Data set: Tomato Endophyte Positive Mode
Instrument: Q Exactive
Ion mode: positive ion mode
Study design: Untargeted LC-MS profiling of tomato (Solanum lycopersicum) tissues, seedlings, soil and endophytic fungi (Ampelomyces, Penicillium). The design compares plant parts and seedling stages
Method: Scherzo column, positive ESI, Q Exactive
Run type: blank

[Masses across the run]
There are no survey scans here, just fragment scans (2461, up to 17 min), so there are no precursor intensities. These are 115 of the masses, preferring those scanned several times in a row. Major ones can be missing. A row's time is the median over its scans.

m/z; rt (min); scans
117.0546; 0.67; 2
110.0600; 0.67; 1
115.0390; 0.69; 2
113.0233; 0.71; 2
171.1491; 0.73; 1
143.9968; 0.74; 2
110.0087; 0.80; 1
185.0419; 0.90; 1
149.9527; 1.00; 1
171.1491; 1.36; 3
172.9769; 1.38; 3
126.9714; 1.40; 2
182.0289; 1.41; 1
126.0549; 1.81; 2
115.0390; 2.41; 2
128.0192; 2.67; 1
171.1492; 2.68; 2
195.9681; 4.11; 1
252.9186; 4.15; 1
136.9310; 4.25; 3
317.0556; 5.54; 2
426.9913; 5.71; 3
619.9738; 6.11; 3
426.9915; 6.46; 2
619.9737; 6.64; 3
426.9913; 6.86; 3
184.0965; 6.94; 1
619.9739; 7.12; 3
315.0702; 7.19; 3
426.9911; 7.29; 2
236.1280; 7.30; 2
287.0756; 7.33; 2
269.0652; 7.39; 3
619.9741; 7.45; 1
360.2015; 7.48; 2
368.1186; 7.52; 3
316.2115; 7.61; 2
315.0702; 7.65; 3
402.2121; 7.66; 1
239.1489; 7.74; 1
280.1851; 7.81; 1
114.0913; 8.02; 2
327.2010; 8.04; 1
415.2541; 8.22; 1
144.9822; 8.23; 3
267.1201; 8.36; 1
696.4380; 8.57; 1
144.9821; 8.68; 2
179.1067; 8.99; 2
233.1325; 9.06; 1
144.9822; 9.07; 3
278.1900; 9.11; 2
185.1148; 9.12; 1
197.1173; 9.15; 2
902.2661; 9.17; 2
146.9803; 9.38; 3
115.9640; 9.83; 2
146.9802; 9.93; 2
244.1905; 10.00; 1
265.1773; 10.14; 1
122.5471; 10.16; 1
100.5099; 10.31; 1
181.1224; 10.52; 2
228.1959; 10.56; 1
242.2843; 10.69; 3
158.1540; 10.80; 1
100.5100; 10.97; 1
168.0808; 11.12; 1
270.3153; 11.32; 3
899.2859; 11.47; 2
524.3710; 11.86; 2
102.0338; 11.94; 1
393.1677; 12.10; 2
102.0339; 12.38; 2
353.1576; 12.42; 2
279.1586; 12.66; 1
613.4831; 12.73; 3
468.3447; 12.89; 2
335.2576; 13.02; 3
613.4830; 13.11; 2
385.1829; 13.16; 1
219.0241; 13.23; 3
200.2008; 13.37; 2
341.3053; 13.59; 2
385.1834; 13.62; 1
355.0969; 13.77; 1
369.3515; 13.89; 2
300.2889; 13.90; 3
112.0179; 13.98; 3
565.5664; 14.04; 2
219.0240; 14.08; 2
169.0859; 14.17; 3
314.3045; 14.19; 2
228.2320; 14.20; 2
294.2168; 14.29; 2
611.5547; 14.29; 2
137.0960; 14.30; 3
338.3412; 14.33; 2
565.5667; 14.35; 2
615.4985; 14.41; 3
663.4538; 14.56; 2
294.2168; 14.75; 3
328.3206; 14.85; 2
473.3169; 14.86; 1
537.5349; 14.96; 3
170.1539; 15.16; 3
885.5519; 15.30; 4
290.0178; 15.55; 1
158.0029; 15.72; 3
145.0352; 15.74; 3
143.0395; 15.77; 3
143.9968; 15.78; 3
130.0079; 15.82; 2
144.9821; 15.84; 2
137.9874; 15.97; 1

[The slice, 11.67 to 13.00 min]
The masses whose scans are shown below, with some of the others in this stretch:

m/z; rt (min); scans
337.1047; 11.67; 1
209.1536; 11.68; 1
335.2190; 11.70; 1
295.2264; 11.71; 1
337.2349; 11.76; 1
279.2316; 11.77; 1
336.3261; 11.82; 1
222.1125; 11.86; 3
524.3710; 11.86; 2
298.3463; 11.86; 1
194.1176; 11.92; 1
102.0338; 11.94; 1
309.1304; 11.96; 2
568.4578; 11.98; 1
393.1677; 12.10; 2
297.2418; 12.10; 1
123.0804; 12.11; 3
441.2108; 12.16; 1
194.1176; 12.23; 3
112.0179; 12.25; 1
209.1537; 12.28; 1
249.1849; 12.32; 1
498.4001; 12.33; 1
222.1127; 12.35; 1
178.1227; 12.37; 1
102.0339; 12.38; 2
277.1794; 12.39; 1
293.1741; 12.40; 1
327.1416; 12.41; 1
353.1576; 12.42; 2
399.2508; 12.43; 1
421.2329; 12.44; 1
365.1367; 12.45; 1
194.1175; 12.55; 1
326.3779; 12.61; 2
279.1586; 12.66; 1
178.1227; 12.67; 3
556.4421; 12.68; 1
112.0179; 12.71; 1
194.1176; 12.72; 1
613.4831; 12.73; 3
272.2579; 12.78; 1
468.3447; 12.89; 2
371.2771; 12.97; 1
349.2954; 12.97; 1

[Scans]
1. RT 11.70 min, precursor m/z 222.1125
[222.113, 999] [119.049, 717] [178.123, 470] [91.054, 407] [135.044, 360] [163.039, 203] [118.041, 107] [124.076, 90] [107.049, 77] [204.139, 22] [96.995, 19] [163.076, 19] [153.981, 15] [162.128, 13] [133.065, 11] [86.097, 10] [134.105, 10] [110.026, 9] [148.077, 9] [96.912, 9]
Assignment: The ion is C12H16NO3+. Estimated probability 1.00.
Assigned peaks: 222.113 precursor | 178.123 C11H16NO+ loss of CO2 | 163.039 C9H7O3+ loss of C3H9N | 135.044 C8H7O2+ loss of C4H9NO | 124.076 C7H10NO+ loss of C5H6O2 | 119.049 C8H7O+ loss of C4H9NO2 | 118.041 C8H6O+• | 107.049 C7H7O+ loss of C5H9NO2 | 91.054 C7H7+ loss of C5H9NO3

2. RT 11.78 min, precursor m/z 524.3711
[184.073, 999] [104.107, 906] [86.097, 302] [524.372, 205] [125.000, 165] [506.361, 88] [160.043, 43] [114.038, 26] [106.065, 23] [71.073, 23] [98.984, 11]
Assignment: lysophosphatidylcholine; LPC 18:0; C26H54NO7P; [M+H]+.
Assigned peaks: 524.372 precursor | 506.361 C26H53NO6P+ loss of H2O | 184.073 C5H15NO4P+ | 125.000 C2H6O4P+ | 104.107 C5H14NO+ | 86.097 C5H12N+

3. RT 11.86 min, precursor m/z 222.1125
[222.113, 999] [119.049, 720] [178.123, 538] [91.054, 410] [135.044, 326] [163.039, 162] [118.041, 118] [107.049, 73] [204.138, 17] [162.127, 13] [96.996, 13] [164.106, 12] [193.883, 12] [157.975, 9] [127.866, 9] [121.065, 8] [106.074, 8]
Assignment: The ion is C12H16NO3+. Estimated probability 1.00.
Assigned peaks: 222.113 precursor | 178.123 C11H16NO+ loss of CO2 | 163.039 C9H7O3+ loss of C3H9N | 135.044 C8H7O2+ loss of C4H9NO | 119.049 C8H7O+ loss of C4H9NO2 | 118.041 C8H6O+• | 107.049 C7H7O+ loss of C5H9NO2 | 91.054 C7H7+ loss of C5H9NO3

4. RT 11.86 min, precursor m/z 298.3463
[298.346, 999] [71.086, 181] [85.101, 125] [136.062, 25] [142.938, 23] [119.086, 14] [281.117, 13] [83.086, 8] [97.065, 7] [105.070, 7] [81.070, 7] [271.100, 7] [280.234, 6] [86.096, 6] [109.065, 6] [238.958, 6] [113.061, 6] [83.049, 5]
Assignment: The ion is C20H44N+. Estimated probability 0.92.
Assigned peaks: 298.346 precursor | 85.101 C6H13+ | 83.086 C6H11+ | 71.086 C5H11+

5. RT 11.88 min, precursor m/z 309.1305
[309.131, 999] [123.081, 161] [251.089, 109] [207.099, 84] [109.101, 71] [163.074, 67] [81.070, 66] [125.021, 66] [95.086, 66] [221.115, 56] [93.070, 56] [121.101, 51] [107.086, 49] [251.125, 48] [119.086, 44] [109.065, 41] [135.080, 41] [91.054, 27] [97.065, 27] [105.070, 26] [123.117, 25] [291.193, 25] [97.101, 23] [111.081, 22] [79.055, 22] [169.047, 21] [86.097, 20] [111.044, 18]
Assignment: Precursor ion composition C12H17N6O4+; no structure assigned.
Assigned peaks: 309.131 precursor | 251.125 C10H15N6O2+ loss of C2H2O2 | 251.089 C9H11N6O3+ loss of C3H6O | 221.115 C9H13N6O+ loss of C3H4O3 | 207.099 C8H11N6O+ loss of C4H6O3 | 163.074 C6H7N6+ loss of C6H10O4 | 123.081 C8H11O+ loss of C4H6N6O3 | 111.081 C7H11O+ loss of C5H6N6O3 | 111.044 C6H7O2+ loss of C6H10N6O2 | 109.101 C8H13+ | 109.065 C7H9O+ | 107.086 C8H11+ | 105.070 C8H9+ | 97.101 C7H13+ | 97.065 C6H9O+ | 95.086 C7H11+ | 93.070 C7H9+ | 91.054 C7H7+ | 86.097 C5H12N+ | 81.070 C6H9+ | 79.055 C6H7+

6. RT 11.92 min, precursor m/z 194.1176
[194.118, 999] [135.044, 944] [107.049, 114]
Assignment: The ion is C11H16NO2+. Estimated probability 0.99.
Assigned peaks: 194.118 precursor | 135.044 C8H7O2+ loss of C3H9N | 107.049 C7H7O+ loss of C4H9NO

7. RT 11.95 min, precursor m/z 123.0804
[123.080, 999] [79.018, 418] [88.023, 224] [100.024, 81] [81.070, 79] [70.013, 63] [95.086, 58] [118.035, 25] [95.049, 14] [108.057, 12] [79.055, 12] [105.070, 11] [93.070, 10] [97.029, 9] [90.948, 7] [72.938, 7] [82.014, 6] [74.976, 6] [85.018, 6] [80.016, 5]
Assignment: Likely formula C8H10O ([M+H]+, ion C8H11O+). Estimated probability 0.99.
Assigned peaks: 123.080 precursor | 95.086 C7H11+ loss of CO | 81.070 C6H9+ loss of C2H2O | 79.018 C5H3O+ loss of C3H8
Candidates for C8H10O [M+H]+, with the chance of each: 4-Ethylphenol, CCc1ccc(O)cc1 0.07 | 1-Phenylethanol, CC(O)c1ccccc1 0.05 | 2-Methylbenzyl alcohol, Cc1ccccc1CO 0.04 | 2,6-Xylenol, Cc1cccc(C)c1O 0.03 | none of these 0.81

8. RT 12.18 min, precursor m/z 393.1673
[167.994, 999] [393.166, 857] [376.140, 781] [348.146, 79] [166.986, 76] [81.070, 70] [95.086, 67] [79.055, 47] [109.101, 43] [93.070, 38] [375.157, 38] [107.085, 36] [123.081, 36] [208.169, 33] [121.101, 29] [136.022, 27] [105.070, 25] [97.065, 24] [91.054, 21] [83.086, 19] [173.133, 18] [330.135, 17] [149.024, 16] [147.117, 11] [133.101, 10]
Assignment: Likely formula C20H28N2O2S2 ([M+H]+, ion C20H29N2O2S2+). Estimated probability 0.96.
Assigned peaks: 393.166 precursor | 376.140 C20H26NO2S2+ loss of NH3 | 348.146 C19H26NOS2+ loss of CH3NO | 167.994 C7H6NS2+ | 109.101 C8H13+ | 95.086 C7H11+ | 81.070 C6H9+ | 79.055 C6H7+

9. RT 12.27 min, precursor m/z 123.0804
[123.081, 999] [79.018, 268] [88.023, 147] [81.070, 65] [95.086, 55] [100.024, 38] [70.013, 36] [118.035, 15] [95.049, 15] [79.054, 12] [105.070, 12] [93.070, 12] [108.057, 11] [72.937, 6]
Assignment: Likely formula C8H10O ([M+H]+, ion C8H11O+). Estimated probability 1.00.
Assigned peaks: 123.081 precursor | 105.070 C8H9+ loss of H2O | 95.086 C7H11+ loss of CO | 95.049 C6H7O+ loss of C2H4 | 93.070 C7H9+ loss of CH2O | 81.070 C6H9+ loss of C2H2O | 79.054 C6H7+ loss of C2H4O | 79.018 C5H3O+ loss of C3H8
Candidates for C8H10O [M+H]+, with the chance of each: 4-Ethylphenol, CCc1ccc(O)cc1 0.13 | 1-Phenylethanol, CC(O)c1ccccc1 0.05 | 2-Methylbenzyl alcohol, Cc1ccccc1CO 0.04 | 2,6-Xylenol, Cc1cccc(C)c1O 0.03 | none of these 0.75

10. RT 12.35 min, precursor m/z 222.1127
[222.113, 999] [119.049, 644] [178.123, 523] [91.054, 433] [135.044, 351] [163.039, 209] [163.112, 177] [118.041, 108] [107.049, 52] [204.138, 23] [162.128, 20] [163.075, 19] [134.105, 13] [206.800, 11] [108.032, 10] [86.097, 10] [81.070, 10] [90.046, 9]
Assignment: The ion is C12H16NO3+. Estimated probability 1.00.
Assigned peaks: 222.113 precursor | 178.123 C11H16NO+ loss of CO2 | 163.112 C11H15O+ loss of CHNO2 | 163.039 C9H7O3+ loss of C3H9N | 135.044 C8H7O2+ loss of C4H9NO | 119.049 C8H7O+ loss of C4H9NO2 | 118.041 C8H6O+• | 107.049 C7H7O+ loss of C5H9NO2 | 91.054 C7H7+ loss of C5H9NO3

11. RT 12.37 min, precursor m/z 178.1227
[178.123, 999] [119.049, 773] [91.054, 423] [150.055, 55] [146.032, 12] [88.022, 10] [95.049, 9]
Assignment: The ion is C11H16NO+. Estimated probability 1.00.
Assigned peaks: 178.123 precursor | 119.049 C8H7O+ loss of C3H9N | 91.054 C7H7+ loss of C4H9NO
Candidates for C11H16NO [M]+, with the chance of each: [(E)-2-(4-hydroxyphenyl)ethenyl]-trimethylazanium, C[N+](C)(C)C=Cc1ccc(O)cc1 0.12 | trimethyl(phenacyl)azanium, C[N+](C)(C)CC(=O)c1ccccc1 0.10 | trimethyl-(4-methylbenzoyl)azanium, Cc1ccc(C(=O)[N+](C)(C)C)cc1 0.06 | (2-formylphenyl)methyl-trimethylazanium, C[N+](C)(C)Cc1ccccc1C=O 0.05 | none of these 0.67

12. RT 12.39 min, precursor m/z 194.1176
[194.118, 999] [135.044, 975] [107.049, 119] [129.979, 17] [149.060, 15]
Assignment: The ion is C11H16NO2+. Estimated probability 0.99.
Assigned peaks: 194.118 precursor | 135.044 C8H7O2+ loss of C3H9N | 107.049 C7H7O+ loss of C4H9NO

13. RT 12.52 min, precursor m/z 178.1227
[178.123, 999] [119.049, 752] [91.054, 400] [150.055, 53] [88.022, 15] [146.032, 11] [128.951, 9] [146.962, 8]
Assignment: The ion is C11H16NO+. Estimated probability 1.00.
Assigned peaks: 178.123 precursor | 119.049 C8H7O+ loss of C3H9N | 91.054 C7H7+ loss of C4H9NO
Candidates for C11H16NO [M]+, with the chance of each: [(E)-2-(4-hydroxyphenyl)ethenyl]-trimethylazanium, C[N+](C)(C)C=Cc1ccc(O)cc1 0.12 | trimethyl(phenacyl)azanium, C[N+](C)(C)CC(=O)c1ccccc1 0.10 | trimethyl-(4-methylbenzoyl)azanium, Cc1ccc(C(=O)[N+](C)(C)C)cc1 0.06 | (2-formylphenyl)methyl-trimethylazanium, C[N+](C)(C)Cc1ccccc1C=O 0.05 | none of these 0.67

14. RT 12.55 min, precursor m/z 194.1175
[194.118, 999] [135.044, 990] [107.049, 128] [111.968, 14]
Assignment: The ion is C11H16NO2+. Estimated probability 0.99.
Assigned peaks: 194.118 precursor | 135.044 C8H7O2+ loss of C3H9N | 107.049 C7H7O+ loss of C4H9NO

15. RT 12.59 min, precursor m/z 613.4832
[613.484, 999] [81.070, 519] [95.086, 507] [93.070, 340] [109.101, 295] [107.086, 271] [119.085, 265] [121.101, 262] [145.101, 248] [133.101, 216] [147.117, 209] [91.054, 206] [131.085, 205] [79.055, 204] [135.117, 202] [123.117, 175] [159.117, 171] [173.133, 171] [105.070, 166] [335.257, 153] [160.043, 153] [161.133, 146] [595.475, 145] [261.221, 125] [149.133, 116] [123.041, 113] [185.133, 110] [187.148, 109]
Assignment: Likely formula C39H64O5 ([M+H]+, ion C39H65O5+). Estimated probability 0.94.
Assigned peaks: 613.484 precursor | 335.257 C21H35O3+ | 261.221 C18H29O+ | 187.148 C14H19+ | 185.133 C14H17+ | 173.133 C13H17+ | 161.133 C12H17+ | 159.117 C12H15+ | 149.133 C11H17+ | 147.117 C11H15+ | 145.101 C11H13+ | 135.117 C10H15+ | 133.101 C10H13+ | 131.085 C10H11+ | 123.117 C9H15+ | 121.101 C9H13+ | 119.085 C9H11+ | 109.101 C8H13+ | 107.086 C8H11+ | 105.070 C8H9+ | 95.086 C7H11+ | 93.070 C7H9+ | 91.054 C7H7+ | 81.070 C6H9+ | 79.055 C6H7+

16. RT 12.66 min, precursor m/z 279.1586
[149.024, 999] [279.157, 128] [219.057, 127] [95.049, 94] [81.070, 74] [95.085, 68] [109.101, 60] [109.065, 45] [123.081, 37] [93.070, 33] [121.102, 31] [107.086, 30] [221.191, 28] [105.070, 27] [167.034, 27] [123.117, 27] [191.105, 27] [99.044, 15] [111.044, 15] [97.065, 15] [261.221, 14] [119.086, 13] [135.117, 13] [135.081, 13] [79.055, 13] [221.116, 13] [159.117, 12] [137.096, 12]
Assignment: The ion is C16H23O4+. Estimated probability 1.00.
Assigned peaks: 279.157 precursor | 149.024 C8H5O3+ loss of C8H18O | 109.101 C8H13+ loss of C8H10O4 | 109.065 C7H9O+ loss of C9H14O3 | 95.085 C7H11+ loss of C9H12O4 | 95.049 C6H7O+ loss of C10H16O3 | 81.070 C6H9+ loss of C10H14O4

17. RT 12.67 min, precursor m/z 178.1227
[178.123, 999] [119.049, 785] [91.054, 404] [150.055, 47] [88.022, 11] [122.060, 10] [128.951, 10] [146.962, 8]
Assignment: The ion is C11H16NO+. Estimated probability 1.00.
Assigned peaks: 178.123 precursor | 119.049 C8H7O+ loss of C3H9N | 91.054 C7H7+ loss of C4H9NO
Candidates for C11H16NO [M]+, with the chance of each: [(E)-2-(4-hydroxyphenyl)ethenyl]-trimethylazanium, C[N+](C)(C)C=Cc1ccc(O)cc1 0.12 | trimethyl(phenacyl)azanium, C[N+](C)(C)CC(=O)c1ccccc1 0.10 | trimethyl-(4-methylbenzoyl)azanium, Cc1ccc(C(=O)[N+](C)(C)C)cc1 0.06 | (2-formylphenyl)methyl-trimethylazanium, C[N+](C)(C)Cc1ccccc1C=O 0.05 | none of these 0.67

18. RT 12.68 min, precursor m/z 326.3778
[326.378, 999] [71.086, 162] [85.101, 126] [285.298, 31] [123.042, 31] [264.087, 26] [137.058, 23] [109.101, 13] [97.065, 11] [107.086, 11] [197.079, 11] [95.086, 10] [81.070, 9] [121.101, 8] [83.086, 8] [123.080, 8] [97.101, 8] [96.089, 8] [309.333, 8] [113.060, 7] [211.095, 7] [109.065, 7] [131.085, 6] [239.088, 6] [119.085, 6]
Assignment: The ion is C22H48N+. Estimated probability 0.96.
Assigned peaks: 326.378 precursor | 97.101 C7H13+ | 85.101 C6H13+ | 83.086 C6H11+ | 71.086 C5H11+

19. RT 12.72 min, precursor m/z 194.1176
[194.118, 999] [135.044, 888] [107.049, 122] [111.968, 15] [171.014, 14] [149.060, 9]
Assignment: The ion is C11H16NO2+. Estimated probability 0.99.
Assigned peaks: 194.118 precursor | 135.044 C8H7O2+ loss of C3H9N | 107.049 C7H7O+ loss of C4H9NO

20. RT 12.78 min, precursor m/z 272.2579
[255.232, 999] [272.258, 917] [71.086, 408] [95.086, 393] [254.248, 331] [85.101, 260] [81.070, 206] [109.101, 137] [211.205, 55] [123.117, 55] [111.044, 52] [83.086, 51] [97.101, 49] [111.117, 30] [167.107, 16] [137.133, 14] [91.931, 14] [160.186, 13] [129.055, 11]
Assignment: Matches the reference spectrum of Myristoyl Ethanolamide. Formula C16H33NO2, ion [M+H]+, structure CCCCCCCCCCCCCC(=O)NCCO. Lipid shorthand: NAE 14:0. Branching and double-bond position are not determined by this spectrum.
Assigned peaks: 272.258 precursor | 255.232 C16H31O2+ loss of NH3 | 254.248 C16H32NO+ loss of H2O | 211.205 C14H27O+ loss of C2H7NO | 123.117 C9H15+ | 111.117 C8H15+ loss of C8H19NO2 | 109.101 C8H13+ | 97.101 C7H13+ loss of C9H21NO2 | 95.086 C7H11+ | 85.101 C6H13+ loss of C10H21NO2 | 83.086 C6H11+ loss of C10H23NO2 | 81.070 C6H9+ | 71.086 C5H11+

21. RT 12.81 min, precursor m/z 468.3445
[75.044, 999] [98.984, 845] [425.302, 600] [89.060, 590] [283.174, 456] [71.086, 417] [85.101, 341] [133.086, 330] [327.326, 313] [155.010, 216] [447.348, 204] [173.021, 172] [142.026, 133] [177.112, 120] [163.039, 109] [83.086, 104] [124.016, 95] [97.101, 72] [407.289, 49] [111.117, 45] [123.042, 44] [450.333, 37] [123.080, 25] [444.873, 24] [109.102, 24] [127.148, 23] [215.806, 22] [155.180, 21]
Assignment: A weak lead: LPE O-18:0, C23H50NO6P, [M+H]+. Estimated probability 0.59.
Assigned peaks: 425.302 C21H46O6P+ loss of C2H5N | 327.326 C21H43O2+ loss of C2H8NO4P | 173.021 C3H10O6P+ | 155.010 C3H8O5P+ | 142.026 C2H9NO4P+ | 124.016 C2H7NO3P+ | 111.117 C8H15+ | 98.984 H4O4P+ | 97.101 C7H13+ | 85.101 C6H13+ | 83.086 C6H11+ | 75.044 C3H7O2+ | 71.086 C5H11+

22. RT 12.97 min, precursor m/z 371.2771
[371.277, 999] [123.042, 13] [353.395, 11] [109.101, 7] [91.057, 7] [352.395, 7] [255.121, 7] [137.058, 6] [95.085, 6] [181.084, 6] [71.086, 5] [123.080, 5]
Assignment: Likely formula C19H40O5 ([M+Na]+, ion C19H40NaO5+). Another ion of the same compound would help confirm this. Estimated probability 0.92.
Assigned peaks: 371.277 precursor | 123.080 C8H11O+ | 109.101 C8H13+ | 95.085 C7H11+ | 71.086 C5H11+

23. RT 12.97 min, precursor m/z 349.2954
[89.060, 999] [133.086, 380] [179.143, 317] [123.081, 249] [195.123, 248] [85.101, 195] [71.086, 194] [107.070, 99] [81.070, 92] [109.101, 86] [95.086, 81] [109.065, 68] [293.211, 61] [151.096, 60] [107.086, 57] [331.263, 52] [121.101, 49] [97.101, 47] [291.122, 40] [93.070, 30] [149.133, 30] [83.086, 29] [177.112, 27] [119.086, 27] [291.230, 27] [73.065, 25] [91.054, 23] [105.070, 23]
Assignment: Comes out with scan 22, and the two masses fit one molecule, C19H40O5, as [M+Na]+ there and [M+H]+ here. The ion is then C19H41O5+.
Assigned peaks: 195.123 C8H19O5+ loss of C11H22 | 179.143 C12H19O+ | 151.096 C6H15O4+ loss of C13H26O | 123.081 C8H11O+ | 121.101 C9H13+ | 109.101 C8H13+ | 109.065 C7H9O+ | 107.086 C8H11+ | 107.070 C4H11O3+ | 97.101 C7H13+ | 95.086 C7H11+ | 85.101 C6H13+ | 81.070 C6H9+ | 71.086 C5H11+
Candidates for C19H40O5 [M+H]+, with the chance of each: 2-[2-[2-(2-undecoxyethoxy)ethoxy]ethoxy]ethanol, CCCCCCCCCCCOCCOCCOCCOCCO 0.47 | none of these 0.53

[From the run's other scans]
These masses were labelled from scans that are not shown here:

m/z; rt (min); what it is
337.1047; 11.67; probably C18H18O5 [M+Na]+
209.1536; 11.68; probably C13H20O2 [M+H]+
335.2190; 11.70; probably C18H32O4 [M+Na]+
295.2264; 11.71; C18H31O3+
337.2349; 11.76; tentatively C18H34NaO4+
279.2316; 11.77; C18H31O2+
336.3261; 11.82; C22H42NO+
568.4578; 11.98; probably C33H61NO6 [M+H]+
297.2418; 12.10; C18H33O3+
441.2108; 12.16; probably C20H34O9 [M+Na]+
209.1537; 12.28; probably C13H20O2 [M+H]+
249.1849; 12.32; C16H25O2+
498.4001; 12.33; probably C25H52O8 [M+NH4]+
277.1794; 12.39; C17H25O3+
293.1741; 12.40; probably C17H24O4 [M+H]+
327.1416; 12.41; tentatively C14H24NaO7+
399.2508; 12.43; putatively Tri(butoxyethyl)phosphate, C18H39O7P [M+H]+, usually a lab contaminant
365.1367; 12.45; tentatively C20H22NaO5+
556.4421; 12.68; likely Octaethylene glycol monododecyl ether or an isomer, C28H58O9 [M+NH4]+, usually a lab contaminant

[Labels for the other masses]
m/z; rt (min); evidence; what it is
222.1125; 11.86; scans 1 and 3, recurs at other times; C12H16NO3+ (perhaps background, or a peak's tail)
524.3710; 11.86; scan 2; LPC 18:0, C26H54NO7P [M+H]+
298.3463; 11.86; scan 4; C20H44N+
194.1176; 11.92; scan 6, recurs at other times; C11H16NO2+ (perhaps background, or a peak's tail)
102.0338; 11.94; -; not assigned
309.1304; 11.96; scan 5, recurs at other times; C12H17N6O4+ (perhaps background, or a peak's tail)
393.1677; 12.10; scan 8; probably C20H28N2O2S2 [M+H]+
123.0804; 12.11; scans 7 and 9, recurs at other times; probably C8H10O [M+H]+ (perhaps background, or a peak's tail)
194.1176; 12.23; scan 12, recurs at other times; C11H16NO2+ (perhaps background, or a peak's tail)
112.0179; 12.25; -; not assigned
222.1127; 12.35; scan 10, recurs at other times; C12H16NO3+ (perhaps background, or a peak's tail)
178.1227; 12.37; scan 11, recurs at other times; C11H16NO+ (perhaps background, or a peak's tail)
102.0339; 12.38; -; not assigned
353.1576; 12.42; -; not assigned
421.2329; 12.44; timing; probably [M+Na]+ of the molecule that gives 399.2508 (putatively Tri(butoxyethyl)phosphate), usually a lab contaminant
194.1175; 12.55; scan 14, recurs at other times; C11H16NO2+ (perhaps background, or a peak's tail)
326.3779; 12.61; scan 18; C22H48N+
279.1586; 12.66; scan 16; C16H23O4+
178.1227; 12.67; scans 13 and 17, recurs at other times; C11H16NO+ (perhaps background, or a peak's tail)
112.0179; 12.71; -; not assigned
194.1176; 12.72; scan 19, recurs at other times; C11H16NO2+ (perhaps background, or a peak's tail)
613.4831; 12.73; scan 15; probably C39H64O5 [M+H]+
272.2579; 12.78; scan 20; putatively Myristoyl Ethanolamide or an isomer, C16H33NO2 [M+H]+
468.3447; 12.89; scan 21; tentatively LPE O-18:0, C23H50NO6P [M+H]+
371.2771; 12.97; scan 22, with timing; probably [M+Na]+ of the molecule that gives 349.2954 (C19H40O5)
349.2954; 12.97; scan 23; probably C19H40O5 [M+H]+

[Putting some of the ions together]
- At 12.43 min, 2 masses probably come from one molecule, putatively Tri(butoxyethyl)phosphate (C18H39O7P), usually a lab contaminant: 399.2508 [M+H]+ and 421.2329 [M+Na]+.
- At 12.97 min, 2 masses probably come from one molecule, C19H40O5: 349.2954 [M+H]+ and 371.2771 [M+Na]+.